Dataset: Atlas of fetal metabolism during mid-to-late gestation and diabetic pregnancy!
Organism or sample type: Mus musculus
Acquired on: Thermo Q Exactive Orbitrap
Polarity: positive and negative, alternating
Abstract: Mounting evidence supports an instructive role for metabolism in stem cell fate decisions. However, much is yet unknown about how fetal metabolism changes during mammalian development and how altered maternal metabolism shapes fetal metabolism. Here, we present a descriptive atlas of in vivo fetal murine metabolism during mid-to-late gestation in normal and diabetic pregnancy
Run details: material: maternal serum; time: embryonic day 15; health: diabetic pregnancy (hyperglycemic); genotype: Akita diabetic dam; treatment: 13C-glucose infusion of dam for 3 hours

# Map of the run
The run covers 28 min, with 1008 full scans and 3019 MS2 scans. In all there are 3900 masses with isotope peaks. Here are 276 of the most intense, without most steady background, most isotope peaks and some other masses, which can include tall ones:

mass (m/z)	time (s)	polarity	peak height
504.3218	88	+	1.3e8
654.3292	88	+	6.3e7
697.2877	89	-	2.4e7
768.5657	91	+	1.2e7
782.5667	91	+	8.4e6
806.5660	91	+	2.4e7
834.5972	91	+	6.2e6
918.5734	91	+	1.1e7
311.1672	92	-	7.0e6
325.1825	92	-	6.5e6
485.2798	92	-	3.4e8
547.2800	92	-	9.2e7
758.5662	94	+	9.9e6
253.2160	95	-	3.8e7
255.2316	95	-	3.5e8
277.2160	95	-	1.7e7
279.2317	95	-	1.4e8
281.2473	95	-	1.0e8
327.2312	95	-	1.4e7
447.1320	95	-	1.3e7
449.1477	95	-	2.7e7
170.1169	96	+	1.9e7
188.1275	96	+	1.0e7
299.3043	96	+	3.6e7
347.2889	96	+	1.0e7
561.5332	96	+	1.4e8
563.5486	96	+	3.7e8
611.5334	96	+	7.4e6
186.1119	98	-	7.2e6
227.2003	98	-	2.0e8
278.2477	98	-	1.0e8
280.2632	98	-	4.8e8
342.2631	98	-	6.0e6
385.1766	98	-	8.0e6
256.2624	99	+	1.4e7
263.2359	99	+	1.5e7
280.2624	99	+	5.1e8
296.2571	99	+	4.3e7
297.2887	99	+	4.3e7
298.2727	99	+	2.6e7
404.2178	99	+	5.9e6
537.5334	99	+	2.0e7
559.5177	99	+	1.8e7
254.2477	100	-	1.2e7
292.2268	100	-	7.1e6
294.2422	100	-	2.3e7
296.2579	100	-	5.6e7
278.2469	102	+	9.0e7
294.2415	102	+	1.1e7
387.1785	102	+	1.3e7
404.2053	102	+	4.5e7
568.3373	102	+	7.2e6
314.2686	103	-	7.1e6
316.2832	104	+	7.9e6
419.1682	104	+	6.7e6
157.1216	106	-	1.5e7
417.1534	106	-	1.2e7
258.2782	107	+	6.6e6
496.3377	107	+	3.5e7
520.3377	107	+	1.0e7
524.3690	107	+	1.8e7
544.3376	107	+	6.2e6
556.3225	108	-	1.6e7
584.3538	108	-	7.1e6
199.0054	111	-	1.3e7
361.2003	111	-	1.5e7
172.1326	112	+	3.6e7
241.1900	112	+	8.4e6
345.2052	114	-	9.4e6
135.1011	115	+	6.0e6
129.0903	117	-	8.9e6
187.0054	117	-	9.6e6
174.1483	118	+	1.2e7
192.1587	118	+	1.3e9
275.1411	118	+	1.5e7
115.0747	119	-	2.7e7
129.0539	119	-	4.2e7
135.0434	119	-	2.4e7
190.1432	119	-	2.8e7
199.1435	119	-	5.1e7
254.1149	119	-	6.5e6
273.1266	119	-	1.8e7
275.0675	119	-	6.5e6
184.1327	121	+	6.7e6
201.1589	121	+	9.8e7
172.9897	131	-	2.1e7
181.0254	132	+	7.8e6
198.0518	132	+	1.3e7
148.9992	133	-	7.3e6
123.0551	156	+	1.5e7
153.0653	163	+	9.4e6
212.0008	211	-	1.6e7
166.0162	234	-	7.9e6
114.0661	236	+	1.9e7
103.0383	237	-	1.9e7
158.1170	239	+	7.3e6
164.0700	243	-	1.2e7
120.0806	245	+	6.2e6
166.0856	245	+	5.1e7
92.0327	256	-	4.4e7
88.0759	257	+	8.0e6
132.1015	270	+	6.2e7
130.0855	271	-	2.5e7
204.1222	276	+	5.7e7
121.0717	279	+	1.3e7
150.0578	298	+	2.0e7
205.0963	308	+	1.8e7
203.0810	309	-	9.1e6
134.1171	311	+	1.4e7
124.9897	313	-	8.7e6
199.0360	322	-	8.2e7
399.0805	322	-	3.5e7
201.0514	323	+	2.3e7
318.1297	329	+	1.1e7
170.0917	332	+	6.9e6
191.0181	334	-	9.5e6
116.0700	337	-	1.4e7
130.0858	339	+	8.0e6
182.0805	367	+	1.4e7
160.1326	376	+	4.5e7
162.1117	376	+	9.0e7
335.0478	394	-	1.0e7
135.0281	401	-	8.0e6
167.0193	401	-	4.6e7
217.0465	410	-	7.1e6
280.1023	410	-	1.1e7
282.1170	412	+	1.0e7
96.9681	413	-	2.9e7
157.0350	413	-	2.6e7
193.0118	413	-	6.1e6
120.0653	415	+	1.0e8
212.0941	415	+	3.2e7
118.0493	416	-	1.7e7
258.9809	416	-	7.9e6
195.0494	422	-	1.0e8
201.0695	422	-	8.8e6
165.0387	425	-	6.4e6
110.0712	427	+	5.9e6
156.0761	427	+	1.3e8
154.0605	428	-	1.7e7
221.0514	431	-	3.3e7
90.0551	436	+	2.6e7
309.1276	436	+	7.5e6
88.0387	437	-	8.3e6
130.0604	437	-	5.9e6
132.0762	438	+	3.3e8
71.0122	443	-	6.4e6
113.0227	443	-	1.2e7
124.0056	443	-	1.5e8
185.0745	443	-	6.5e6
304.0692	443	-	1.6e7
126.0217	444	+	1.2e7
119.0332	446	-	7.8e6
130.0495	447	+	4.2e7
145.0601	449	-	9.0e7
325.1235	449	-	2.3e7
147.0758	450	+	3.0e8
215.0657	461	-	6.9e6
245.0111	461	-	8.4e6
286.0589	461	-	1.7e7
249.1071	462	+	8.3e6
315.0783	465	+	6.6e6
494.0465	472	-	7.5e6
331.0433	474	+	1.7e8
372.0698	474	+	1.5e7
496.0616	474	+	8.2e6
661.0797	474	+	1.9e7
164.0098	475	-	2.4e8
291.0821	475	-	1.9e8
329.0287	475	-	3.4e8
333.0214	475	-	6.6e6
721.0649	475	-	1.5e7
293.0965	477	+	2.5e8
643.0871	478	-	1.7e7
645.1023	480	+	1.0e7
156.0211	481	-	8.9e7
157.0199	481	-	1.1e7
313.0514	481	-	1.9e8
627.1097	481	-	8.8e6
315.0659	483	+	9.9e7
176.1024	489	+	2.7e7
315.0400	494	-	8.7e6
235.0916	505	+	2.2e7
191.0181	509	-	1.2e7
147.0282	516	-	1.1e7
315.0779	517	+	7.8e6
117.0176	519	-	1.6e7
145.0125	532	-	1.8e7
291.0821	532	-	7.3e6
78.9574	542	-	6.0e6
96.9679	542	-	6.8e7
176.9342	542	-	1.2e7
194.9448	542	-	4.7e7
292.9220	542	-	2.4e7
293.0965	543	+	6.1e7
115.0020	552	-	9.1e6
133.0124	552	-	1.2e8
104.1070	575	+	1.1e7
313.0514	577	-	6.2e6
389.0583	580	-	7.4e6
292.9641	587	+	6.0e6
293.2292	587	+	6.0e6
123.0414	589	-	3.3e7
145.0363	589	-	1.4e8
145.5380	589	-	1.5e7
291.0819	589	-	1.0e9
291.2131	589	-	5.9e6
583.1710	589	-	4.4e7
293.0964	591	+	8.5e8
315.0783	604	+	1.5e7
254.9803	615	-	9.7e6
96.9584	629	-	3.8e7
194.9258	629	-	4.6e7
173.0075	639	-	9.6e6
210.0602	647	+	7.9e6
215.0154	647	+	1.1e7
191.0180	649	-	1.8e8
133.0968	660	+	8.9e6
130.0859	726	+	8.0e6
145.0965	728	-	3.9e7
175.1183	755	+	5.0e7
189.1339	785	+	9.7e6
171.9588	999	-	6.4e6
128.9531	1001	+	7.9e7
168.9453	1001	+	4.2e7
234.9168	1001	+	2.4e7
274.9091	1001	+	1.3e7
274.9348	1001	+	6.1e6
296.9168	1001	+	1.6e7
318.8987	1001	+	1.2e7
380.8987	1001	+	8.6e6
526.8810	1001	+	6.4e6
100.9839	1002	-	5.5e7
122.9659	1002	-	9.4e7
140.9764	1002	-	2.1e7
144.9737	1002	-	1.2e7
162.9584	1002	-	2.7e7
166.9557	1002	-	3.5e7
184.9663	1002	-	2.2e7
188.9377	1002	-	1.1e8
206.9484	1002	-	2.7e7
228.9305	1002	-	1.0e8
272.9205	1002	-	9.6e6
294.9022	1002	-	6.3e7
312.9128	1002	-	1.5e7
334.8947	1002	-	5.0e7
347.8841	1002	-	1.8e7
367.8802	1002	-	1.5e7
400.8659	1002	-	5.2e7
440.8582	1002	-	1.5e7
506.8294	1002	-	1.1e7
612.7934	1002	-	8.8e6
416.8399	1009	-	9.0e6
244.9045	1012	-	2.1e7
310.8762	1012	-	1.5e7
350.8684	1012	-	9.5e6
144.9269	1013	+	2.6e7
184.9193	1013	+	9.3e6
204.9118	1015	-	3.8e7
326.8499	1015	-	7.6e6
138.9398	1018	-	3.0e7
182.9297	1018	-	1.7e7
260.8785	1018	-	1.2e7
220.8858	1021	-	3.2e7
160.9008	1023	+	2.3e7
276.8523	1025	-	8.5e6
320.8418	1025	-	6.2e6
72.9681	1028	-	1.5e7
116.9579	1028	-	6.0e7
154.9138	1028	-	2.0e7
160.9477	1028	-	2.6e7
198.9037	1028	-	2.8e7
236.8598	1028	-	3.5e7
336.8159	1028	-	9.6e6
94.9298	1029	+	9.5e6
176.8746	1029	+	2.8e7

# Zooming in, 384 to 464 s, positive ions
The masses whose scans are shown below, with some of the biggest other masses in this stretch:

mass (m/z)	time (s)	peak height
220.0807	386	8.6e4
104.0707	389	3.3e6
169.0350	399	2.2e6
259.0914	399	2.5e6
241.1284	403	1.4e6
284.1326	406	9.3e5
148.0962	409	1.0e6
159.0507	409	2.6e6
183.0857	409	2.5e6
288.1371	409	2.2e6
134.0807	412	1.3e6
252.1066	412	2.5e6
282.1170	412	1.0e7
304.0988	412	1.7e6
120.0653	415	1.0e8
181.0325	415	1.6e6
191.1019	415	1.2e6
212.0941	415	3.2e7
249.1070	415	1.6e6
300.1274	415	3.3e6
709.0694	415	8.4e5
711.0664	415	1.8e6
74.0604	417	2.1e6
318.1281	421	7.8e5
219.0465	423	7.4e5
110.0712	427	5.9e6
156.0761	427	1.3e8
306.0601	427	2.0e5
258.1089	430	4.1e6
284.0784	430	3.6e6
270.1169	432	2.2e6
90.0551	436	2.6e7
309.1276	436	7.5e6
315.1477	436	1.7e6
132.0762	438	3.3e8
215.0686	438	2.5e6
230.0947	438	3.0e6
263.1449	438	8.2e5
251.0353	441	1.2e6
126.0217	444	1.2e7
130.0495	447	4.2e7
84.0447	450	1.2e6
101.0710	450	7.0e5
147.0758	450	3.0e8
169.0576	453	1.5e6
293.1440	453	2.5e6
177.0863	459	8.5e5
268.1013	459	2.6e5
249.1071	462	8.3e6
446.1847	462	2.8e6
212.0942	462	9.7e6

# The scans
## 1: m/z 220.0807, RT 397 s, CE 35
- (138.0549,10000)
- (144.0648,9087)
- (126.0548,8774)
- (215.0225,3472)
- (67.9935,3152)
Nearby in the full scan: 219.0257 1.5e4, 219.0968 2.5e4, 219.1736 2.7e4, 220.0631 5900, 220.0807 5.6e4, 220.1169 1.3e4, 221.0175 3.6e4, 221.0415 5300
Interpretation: Ion formula C8H14NO6+; adduct and structure open. Class: Organooxygen compounds.
Peaks: 126.0548: C6H8NO2+ loss of C2H6O4; 138.0549: C7H8NO2+; 144.0648: C6H10NO3+ loss of C2H4O3
Candidates for C8H15NO7 [M+H-H2O]+, with the chance of each: CC(=O)NC1C(OO)OC(CO)C(O)C1O, p=0.11; CC(=O)NC1C(O)OC(CO)C(O)C1OO (in silico), p=0.03; not listed, p=0.86

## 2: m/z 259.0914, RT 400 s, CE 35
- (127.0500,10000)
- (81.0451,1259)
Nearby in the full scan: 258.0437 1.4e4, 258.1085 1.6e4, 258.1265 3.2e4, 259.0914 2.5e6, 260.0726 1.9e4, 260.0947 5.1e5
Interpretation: Likely formula C10H14N2O6 ([M+H]+, ion C10H15N2O6+).
Peaks: 81.0451: C4H5N2+; 127.0500: C5H7N2O2+
Candidates for C10H14N2O6 [M+H]+, with the chance of each: Imidazoleacetic acid riboside, O=C(O)Cc1cn(C2OC(CO)C(O)C2O)cn1, p=0.45; not listed, p=0.55

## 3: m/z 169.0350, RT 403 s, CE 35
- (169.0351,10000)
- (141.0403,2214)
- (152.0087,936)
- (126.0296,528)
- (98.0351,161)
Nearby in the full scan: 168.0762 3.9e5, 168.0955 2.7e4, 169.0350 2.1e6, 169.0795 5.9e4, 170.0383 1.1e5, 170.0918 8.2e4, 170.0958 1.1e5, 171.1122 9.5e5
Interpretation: [M+H]+, C5H4N4O3, O=c1[nH]c(=O)c2[nH]c(=O)[nH]c2[nH]1, Uric acid [level 2] Isomers are not excluded. Class: Organoheterocyclic compounds > Imidazopyrimidines.
Peaks: 98.0351: C3H4N3O+ loss of C2HNO2; 126.0296: C4H4N3O2+ loss of HNCO; 141.0403: C4H5N4O2+ loss of CO; 169.0351: C5H5N4O3+ precursor

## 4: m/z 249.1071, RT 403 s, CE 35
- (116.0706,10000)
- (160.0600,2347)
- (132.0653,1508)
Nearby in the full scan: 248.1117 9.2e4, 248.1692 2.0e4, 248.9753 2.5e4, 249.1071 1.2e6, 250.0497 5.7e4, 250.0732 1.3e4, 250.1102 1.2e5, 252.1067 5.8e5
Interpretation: Likely formula C9H16N2O6 ([M+H]+, ion C9H17N2O6+). Class: Carboxylic acids and derivatives.
Peaks: 116.0706: C5H10NO2+; 132.0653: C5H10NO3+; 160.0600: C6H10NO4+ loss of C3H7NO2
Candidates for C9H16N2O6 [M+H]+, with the chance of each: 2-[2-[bis(carboxymethyl)amino]ethyl-methylamino]acetic acid, CN(CCN(CC(=O)O)CC(=O)O)CC(=O)O, p=0.49; CC(NCCN(CC(=O)O)CC(=O)O)C(=O)O (in silico), p=0.06; not listed, p=0.45

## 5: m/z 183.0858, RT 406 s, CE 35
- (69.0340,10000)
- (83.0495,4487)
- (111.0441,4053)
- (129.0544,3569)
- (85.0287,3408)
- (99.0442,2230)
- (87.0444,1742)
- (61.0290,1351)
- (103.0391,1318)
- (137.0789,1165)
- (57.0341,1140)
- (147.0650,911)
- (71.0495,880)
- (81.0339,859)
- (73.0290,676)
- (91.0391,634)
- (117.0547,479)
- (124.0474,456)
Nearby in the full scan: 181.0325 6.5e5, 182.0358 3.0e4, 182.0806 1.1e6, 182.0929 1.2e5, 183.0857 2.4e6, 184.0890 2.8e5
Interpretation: C6H14O6, [M+H]+: Mannitol or an isomer (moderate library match). OCC(O)C(O)C(O)C(O)CO Stereochemistry is not determined. Class: Organic oxygen compounds > Organooxygen compounds.
Peaks: 57.0341: C3H5O+; 61.0290: C2H5O2+; 69.0340: C4H5O+; 71.0495: C4H7O+; 73.0290: C3H5O2+; 81.0339: C5H5O+; 83.0495: C5H7O+; 85.0287: C4H5O2+; 87.0444: C4H7O2+; 91.0391: C3H7O3+ loss of C3H8O3; 99.0442: C5H7O2+; 103.0391: C4H7O3+; 111.0441: C6H7O2+; 117.0547: C5H9O3+; 129.0544: C6H9O3+ loss of 3 H2O; 147.0650: C6H11O4+ loss of 2 H2O

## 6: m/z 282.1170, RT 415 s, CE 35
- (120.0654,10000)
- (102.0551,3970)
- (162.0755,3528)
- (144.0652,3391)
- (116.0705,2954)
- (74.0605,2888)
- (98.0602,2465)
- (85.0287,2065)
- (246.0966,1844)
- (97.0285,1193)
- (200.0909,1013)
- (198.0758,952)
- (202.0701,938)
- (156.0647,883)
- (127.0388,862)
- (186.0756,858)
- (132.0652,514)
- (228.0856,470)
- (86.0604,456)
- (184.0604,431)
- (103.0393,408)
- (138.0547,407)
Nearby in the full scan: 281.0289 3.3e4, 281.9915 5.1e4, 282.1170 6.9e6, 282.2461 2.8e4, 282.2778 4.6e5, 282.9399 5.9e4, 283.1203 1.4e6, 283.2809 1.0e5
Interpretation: Likely formula C10H19NO8 ([M+H]+, ion C10H20NO8+).
Peaks: 74.0605: C3H8NO+; 85.0287: C4H5O2+; 86.0604: C4H8NO+; 97.0285: C5H5O2+; 98.0602: C5H8NO+; 102.0551: C4H8NO2+; 103.0393: C4H7O3+; 116.0705: C5H10NO2+; 120.0654: C4H10NO3+; 127.0388: C6H7O3+; 132.0652: C5H10NO3+; 138.0547: C7H8NO2+; 144.0652: C6H10NO3+; 156.0647: C7H10NO3+; 162.0755: C6H12NO4+; 184.0604: C8H10NO4+; 186.0756: C8H12NO4+; 198.0758: C9H12NO4+; 200.0909: C9H14NO4+; 202.0701: C8H12NO5+; 228.0856: C10H14NO5+ loss of 3 H2O; 246.0966: C10H16NO6+ loss of 2 H2O
Candidates for C10H19NO8 [M+H]+, with the chance of each: CC(O)C(NC1OC(CO)C(O)C(O)C1O)C(=O)O, p=0.17; O-(alpha-mannosyl)-threonine, CC(OC1OC(CO)C(O)C(O)C1O)C(N)C(=O)O, p=0.10; CC(O)C(NC1(CO)OC(CO)C(O)C1O)C(=O)O, p=0.05; not listed, p=0.68

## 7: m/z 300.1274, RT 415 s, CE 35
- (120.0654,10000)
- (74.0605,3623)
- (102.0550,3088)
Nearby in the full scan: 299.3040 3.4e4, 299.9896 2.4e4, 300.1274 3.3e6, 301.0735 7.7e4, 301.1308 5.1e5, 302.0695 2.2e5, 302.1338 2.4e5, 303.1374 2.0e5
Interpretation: Ion formula C10H22NO9+; adduct and structure open. Another ion of the same compound would help confirm this.
Peaks: 74.0605: C3H8NO+; 102.0550: C4H8NO2+; 120.0654: C4H10NO3+

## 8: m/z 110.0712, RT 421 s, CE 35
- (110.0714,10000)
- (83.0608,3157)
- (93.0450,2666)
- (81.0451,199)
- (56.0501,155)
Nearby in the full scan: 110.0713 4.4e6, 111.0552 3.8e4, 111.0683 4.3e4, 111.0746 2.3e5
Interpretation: Likely formula C5H7N3 ([M+H]+, ion C5H8N3+).
Peaks: 56.0501: C3H6N+ loss of C2H2N2; 81.0451: C4H5N2+ loss of CH3N; 83.0608: C4H7N2+ loss of HCN; 93.0450: C5H5N2+ loss of NH3; 110.0714: C5H8N3+ precursor
Candidates for C5H7N3 [M+H]+, with the chance of each: 2-(1H-imidazol-5-yl)ethenamine, NC=Cc1cnc[nH]1, p=0.07; 3,4-diaminopyridine, N=c1cc[nH]cc1N, p=0.04; not listed, p=0.89

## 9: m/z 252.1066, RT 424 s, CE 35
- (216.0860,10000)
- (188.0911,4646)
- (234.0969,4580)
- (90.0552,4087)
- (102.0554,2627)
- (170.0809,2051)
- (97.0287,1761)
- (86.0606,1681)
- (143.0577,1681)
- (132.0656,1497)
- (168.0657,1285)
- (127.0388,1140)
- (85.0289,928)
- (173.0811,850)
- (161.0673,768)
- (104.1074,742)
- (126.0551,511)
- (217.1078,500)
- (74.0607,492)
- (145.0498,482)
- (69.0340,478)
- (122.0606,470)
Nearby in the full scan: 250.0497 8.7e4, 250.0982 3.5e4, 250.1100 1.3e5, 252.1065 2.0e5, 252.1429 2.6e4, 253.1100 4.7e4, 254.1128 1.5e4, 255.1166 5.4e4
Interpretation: Likely formula C9H17NO7 ([M+H]+, ion C9H18NO7+). Class: Carboxylic acids and derivatives.
Peaks: 69.0340: C4H5O+; 74.0607: C3H8NO+; 85.0289: C4H5O2+; 86.0606: C4H8NO+; 90.0552: C3H8NO2+; 97.0287: C5H5O2+; 102.0554: C4H8NO2+; 104.1074: C5H14NO+; 122.0606: C7H8NO+; 126.0551: C6H8NO2+; 127.0388: C6H7O3+; 132.0656: C5H10NO3+; 145.0498: C6H9O4+; 168.0657: C8H10NO3+; 170.0809: C8H12NO3+; 173.0811: C8H13O4+ loss of CH5NO3; 188.0911: C8H14NO4+ loss of CH2O2 + H2O; 216.0860: C9H14NO5+ loss of 2 H2O; 234.0969: C9H16NO6+ loss of H2O
Candidates for C9H17NO7 [M+H]+, with the chance of each: N-(1-Deoxy-1-fructosyl)alanine, CC(NCC1(O)OC(CO)C(O)C1O)C(=O)O, p=0.17; N-(1-deoxy-fructopyranos-1-yl)-alanine betaine, CC(NCC1(O)OCC(O)C(O)C1O)C(=O)O, p=0.11; CC(NCC(=O)C(O)C(O)C(O)CO)C(=O)O, p=0.06; CC(NC(C=O)C(O)C(O)C(O)CO)C(=O)O, p=0.04; CC(NC1(CO)OCC(O)C(O)C1O)C(=O)O, p=0.04; not listed, p=0.58

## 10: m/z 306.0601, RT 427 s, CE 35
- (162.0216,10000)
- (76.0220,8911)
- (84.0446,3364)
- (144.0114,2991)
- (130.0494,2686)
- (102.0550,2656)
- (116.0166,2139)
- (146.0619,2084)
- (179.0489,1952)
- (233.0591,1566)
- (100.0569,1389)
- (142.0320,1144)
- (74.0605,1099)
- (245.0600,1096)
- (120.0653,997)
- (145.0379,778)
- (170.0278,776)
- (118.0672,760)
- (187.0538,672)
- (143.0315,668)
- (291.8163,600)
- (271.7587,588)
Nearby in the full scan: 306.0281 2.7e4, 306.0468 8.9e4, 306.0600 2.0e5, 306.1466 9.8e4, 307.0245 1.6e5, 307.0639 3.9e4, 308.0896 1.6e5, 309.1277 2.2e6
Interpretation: Likely formula C9H17NO7S ([M+Na]+, ion C9H17NNaO7S+). Another ion of the same compound would help confirm this. The spectrum may be mixed.
Peaks: 74.0605: C3H8NO+; 76.0220: C2H6NS+; 84.0446: C4H6NO+; 102.0550: C4H8NO2+; 116.0166: C4H6NOS+; 120.0653: C4H10NO3+; 130.0494: C5H8NO3+; 142.0320: C6H8NOS+; 143.0315: C4H8NaO4+; 144.0114: C5H6NO2S+; 162.0216: C5H8NO3S+; 170.0278: C7H8NO2S+; 179.0489: C8H12NaOS+

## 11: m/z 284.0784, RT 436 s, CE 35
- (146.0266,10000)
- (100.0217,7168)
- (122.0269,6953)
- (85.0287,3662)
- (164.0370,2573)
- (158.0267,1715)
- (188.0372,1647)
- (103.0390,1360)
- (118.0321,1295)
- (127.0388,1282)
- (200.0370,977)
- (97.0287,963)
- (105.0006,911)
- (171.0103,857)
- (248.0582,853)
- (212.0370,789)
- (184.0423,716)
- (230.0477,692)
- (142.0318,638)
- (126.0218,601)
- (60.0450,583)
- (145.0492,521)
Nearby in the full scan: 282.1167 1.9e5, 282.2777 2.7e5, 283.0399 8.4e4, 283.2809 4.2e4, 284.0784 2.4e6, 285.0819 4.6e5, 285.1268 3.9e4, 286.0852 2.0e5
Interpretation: Elutes with scan 10, and the two masses fit one molecule, C9H17NO7S, as [M+Na]+ there and [M+H]+ here. So this ion is probably C9H18NO7S+.
Peaks: 60.0450: C2H6NO+; 85.0287: C4H5O2+; 97.0287: C5H5O2+; 100.0217: C4H6NS+; 103.0390: C4H7O3+; 105.0006: C3H5O2S+; 118.0321: C4H8NOS+; 122.0269: C3H8NO2S+; 126.0218: C2H8NO3S+; 127.0388: C6H7O3+; 142.0318: C6H8NOS+; 145.0492: C6H9O4+; 146.0266: C5H8NO2S+; 158.0267: C6H8NO2S+; 164.0370: C5H10NO3S+; 171.0103: C7H7O3S+; 184.0423: C8H10NO2S+; 188.0372: C7H10NO3S+; 200.0370: C8H10NO3S+; 212.0370: C9H10NO3S+; 230.0477: C9H12NO4S+ loss of 3 H2O; 248.0582: C9H14NO5S+ loss of 2 H2O
Candidates for C9H17NO7S [M+H]+, with the chance of each: O=C(O)C1CSC(C(O)C(O)C(O)C(O)CO)N1, p=0.16; O=C(O)C(CS)NC1OC(CO)C(O)C(O)C1O, p=0.04; O=CC(NC(CS)C(=O)O)C(O)C(O)C(O)CO, p=0.04; not listed, p=0.76

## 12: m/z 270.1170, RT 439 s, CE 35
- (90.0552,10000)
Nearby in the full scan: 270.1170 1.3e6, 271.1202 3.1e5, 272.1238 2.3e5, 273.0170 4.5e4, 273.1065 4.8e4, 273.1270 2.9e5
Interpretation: Best ion formula, uncertain: C9H20NO8+. Another ion of the same compound would help confirm this.
Peaks: 90.0552: C3H8NO2+

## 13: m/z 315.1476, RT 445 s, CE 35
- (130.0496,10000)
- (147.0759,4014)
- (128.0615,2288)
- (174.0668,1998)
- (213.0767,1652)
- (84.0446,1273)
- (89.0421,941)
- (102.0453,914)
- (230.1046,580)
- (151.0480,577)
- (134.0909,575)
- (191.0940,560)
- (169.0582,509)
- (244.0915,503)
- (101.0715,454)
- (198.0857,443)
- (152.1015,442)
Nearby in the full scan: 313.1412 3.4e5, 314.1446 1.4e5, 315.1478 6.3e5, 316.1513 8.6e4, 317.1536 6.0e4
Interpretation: Fragments with one fitting formula: 147.0759 C5H11N2O3+, 130.0496 C5H8NO3+, 84.0446 C4H6NO+. Tentative formulas, best first: C13H23N4O3S+ 0.11.

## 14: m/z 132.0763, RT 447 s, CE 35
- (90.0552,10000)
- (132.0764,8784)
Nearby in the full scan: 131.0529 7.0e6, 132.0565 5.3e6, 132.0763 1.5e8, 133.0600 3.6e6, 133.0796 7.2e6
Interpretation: Likely Creatine, CN(CC(=O)O)C(=N)N (C4H9N3O2, [M+H]+). Class: Carboxylic acids and derivatives.
Peaks: 90.0552: C3H8NO2+ loss of CH2N2; 132.0764: C4H10N3O2+ precursor
Candidates for C4H9N3O2 [M+H]+, with the chance of each: Creatine, CN(CC(=O)O)C(=N)N, p=0.85; not listed, p=0.15

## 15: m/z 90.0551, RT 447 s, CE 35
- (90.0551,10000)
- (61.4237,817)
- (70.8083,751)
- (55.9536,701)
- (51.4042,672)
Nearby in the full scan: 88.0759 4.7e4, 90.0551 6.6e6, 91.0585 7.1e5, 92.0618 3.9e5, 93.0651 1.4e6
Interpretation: Comes out with scan 14, whose fragments include this mass, so it may be a piece formed before the scan. Without that clue: Ion formula C3H8NO2+; adduct and structure open. Possibly formed in the source.

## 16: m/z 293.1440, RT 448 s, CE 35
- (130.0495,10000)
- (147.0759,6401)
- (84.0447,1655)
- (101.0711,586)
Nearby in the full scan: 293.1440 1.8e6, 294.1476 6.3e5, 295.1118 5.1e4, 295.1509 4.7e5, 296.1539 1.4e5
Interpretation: The ion at 147.0759 would be the monomer if this is a proton-bound dimer. Fragments with one fitting formula: 147.0759 C5H11N2O3+, 130.0495 C5H8NO3+, 101.0711 C4H9N2O+, 84.0447 C4H6NO+. Often a marker: 84.0447 (glutamate or glutamine fragment); isomers are possible.

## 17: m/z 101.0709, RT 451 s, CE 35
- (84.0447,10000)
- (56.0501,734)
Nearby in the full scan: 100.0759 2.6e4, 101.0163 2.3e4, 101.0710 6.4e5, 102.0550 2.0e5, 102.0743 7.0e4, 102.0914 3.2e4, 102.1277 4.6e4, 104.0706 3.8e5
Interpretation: Ion formula C4H9N2O+; adduct and structure open.
Peaks: 56.0501: C3H6N+ loss of CH3NO; 84.0447: C4H6NO+ loss of NH3

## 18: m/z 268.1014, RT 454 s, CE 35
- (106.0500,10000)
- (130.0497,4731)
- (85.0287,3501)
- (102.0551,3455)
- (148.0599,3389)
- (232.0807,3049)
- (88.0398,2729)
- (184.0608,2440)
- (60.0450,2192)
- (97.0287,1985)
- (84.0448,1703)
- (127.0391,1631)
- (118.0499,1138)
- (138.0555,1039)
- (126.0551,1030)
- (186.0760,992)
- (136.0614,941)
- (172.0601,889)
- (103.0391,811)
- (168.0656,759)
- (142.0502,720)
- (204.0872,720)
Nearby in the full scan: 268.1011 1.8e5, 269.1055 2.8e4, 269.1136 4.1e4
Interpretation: Tentatively O=C(O)C(CO)NC1OC(CO)C(O)C(O)C1O (C9H17NO8, [M+H]+).
Peaks: 60.0450: C2H6NO+; 84.0448: C4H6NO+; 85.0287: C4H5O2+; 88.0398: C3H6NO2+; 97.0287: C5H5O2+; 102.0551: C4H8NO2+; 103.0391: C4H7O3+; 106.0500: C3H8NO3+; 118.0499: C4H8NO3+; 126.0551: C6H8NO2+; 127.0391: C6H7O3+; 130.0497: C5H8NO3+; 138.0555: C7H8NO2+; 142.0502: C6H8NO3+; 148.0599: C5H10NO4+; 168.0656: C8H10NO3+; 172.0601: C7H10NO4+; 184.0608: C8H10NO4+; 186.0760: C8H12NO4+; 204.0872: C8H14NO5+ loss of CH2O2 + H2O; 232.0807: C9H14NO6+ loss of 2 H2O
Candidates for C9H17NO8 [M+H]+, with the chance of each: O=C(O)C(CO)NC1OC(CO)C(O)C(O)C1O, p=0.60; O-(alpha-mannosyl)-serine, NC(COC1OC(CO)C(O)C(O)C1O)C(=O)O, p=0.06; N-(1-Deoxy-1-fructosyl)serine, O=C(O)C(CO)NCC1(O)OC(CO)C(O)C1O, p=0.03; not listed, p=0.31

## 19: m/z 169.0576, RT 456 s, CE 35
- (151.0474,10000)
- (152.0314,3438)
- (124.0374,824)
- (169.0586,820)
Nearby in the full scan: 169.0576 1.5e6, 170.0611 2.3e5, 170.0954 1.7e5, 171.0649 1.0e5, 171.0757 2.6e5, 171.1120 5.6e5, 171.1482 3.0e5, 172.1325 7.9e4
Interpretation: [M+Na]+ of C5H10N2O3: Glutamine, NC(=O)CCC(N)C(=O)O. Class: Carboxylic acids and derivatives.
Peaks: 124.0374: C4H7NNaO2+ loss of CH3NO; 151.0474: C5H8N2NaO2+ loss of H2O; 152.0314: C5H7NNaO3+ loss of NH3; 169.0586: C5H10N2NaO3+ precursor
Candidates for C5H10N2O3 [M+Na]+, with the chance of each: Glutamine, NC(=O)CCC(N)C(=O)O, p=0.94; not listed, p=0.06

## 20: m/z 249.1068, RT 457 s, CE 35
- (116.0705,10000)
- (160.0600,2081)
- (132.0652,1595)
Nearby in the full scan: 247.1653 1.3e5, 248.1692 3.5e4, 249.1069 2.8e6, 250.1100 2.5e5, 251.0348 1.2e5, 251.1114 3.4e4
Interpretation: Likely formula C9H16N2O6 ([M+H]+, ion C9H17N2O6+). Class: Carboxylic acids and derivatives.
Peaks: 116.0705: C5H10NO2+; 132.0652: C5H10NO3+; 160.0600: C6H10NO4+ loss of C3H7NO2
Candidates for C9H16N2O6 [M+H]+, with the chance of each: 2-[2-[bis(carboxymethyl)amino]ethyl-methylamino]acetic acid, CN(CCN(CC(=O)O)CC(=O)O)CC(=O)O, p=0.49; CC(NCCN(CC(=O)O)CC(=O)O)C(=O)O (in silico), p=0.06; not listed, p=0.45

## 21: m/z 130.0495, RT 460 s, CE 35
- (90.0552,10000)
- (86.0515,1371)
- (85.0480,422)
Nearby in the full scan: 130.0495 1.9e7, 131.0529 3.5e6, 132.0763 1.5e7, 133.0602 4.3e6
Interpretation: Fragments with one fitting formula: 90.0552 C3H8NO2+.

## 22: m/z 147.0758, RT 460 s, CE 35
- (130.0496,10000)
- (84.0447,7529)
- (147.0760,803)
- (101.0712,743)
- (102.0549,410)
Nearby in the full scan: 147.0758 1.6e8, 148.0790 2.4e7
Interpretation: Elutes with scan 19, and the two masses fit one molecule, C5H10N2O3, as [M+Na]+ there and [M+H]+ here. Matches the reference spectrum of Glutamine. Formula C5H10N2O3, ion [M+H]+, structure NC(=O)CCC(N)C(=O)O. Belongs to Carboxylic acids and derivatives.
Peaks: 84.0447: C4H6NO+ loss of CH5NO2; 101.0712: C4H9N2O+ loss of CH2O2; 102.0549: C4H8NO2+ loss of CH3NO; 130.0496: C5H8NO3+ loss of NH3; 147.0760: C5H11N2O3+ precursor

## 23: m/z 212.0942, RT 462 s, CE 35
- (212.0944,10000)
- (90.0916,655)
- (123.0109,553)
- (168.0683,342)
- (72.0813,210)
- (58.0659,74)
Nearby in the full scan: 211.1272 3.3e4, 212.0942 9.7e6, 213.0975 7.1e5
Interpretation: Ion formula C7H18NO4S+; adduct and structure open. Class: Organic sulfonic acids and derivatives.
Peaks: 58.0659: C3H8N+; 72.0813: C4H10N+; 90.0916: C4H12NO+; 123.0109: C3H7O3S+ loss of C4H11NO; 168.0683: C5H14NO3S+ loss of C2H4O; 212.0944: C7H18NO4S+ precursor

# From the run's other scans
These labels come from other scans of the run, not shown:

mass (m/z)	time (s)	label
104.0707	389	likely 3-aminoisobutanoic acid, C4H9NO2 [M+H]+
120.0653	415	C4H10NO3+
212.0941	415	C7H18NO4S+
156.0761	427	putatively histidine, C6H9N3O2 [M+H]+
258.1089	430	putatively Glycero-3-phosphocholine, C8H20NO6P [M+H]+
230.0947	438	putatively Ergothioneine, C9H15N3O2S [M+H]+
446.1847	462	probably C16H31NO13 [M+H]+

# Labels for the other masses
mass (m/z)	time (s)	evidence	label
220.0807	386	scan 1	C8H14NO6+
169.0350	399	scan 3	putatively Uric acid, C5H4N4O3 [M+H]+
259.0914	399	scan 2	probably C10H14N2O6 [M+H]+
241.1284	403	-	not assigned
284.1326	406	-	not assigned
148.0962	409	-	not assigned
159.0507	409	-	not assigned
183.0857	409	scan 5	tentatively Mannitol or an isomer, C6H14O6 [M+H]+
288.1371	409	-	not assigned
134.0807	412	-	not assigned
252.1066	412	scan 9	probably C9H17NO7 [M+H]+
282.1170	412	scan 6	probably C10H19NO8 [M+H]+
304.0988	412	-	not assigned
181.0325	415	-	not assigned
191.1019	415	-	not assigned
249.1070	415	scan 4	probably C9H16N2O6 [M+H]+
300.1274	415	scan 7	probably C10H22NO9+
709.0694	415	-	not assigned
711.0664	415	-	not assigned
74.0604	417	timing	probably an in-source fragment of the molecule that gives 300.1274 (C10H22NO9+)
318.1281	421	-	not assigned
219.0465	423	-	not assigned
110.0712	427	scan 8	probably C5H7N3 [M+H]+
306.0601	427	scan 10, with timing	probably [M+Na]+ of the molecule that gives 284.0784 (C9H17NO7S)
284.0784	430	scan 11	probably C9H17NO7S [M+H]+
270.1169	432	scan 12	tentatively C9H20NO8+
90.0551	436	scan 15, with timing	C3H8NO2+, probably an in-source fragment of the molecule that gives 132.0762 (likely Creatine)
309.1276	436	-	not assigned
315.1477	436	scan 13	not assigned
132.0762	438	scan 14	likely Creatine, C4H9N3O2 [M+H]+
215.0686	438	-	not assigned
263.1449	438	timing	probably [2M+H]+ of the molecule that gives 132.0762 (likely Creatine)
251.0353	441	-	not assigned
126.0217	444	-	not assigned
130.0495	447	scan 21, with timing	probably [M+H-NH3]+ of the molecule that gives 147.0758 (putatively Glutamine)
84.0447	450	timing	probably an in-source fragment of the molecule that gives 147.0758 (putatively Glutamine)
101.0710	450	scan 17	C4H9N2O+
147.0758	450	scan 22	putatively Glutamine, C5H10N2O3 [M+H]+
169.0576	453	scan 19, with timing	probably [M+Na]+ of the molecule that gives 147.0758 (putatively Glutamine)
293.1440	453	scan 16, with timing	probably [2M+H]+ of the molecule that gives 147.0758 (putatively Glutamine)
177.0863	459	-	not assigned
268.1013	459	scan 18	tentatively O=C(O)C(CO)NC1OC(CO)C(O)C(O)C1O, C9H17NO8 [M+H]+
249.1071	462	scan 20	probably C9H16N2O6 [M+H]+
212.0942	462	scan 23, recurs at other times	C7H18NO4S+ (perhaps background, or a peak's tail)

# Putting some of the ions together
- At 430 s, 2 masses probably come from one molecule, C9H17NO7S: 284.0784 [M+H]+ and 306.0601 [M+Na]+.
- At 438 s, 3 masses probably come from one molecule, likely Creatine (C4H9N3O2): 132.0762 [M+H]+, 263.1449 [2M+H]+ and 90.0551 fragment.
- At 450 s, 5 masses probably come from one molecule, putatively Glutamine (C5H10N2O3): 147.0758 [M+H]+, 169.0576 [M+Na]+, 293.1440 [2M+H]+, 130.0495 [M+H-NH3]+ and 84.0447 fragment.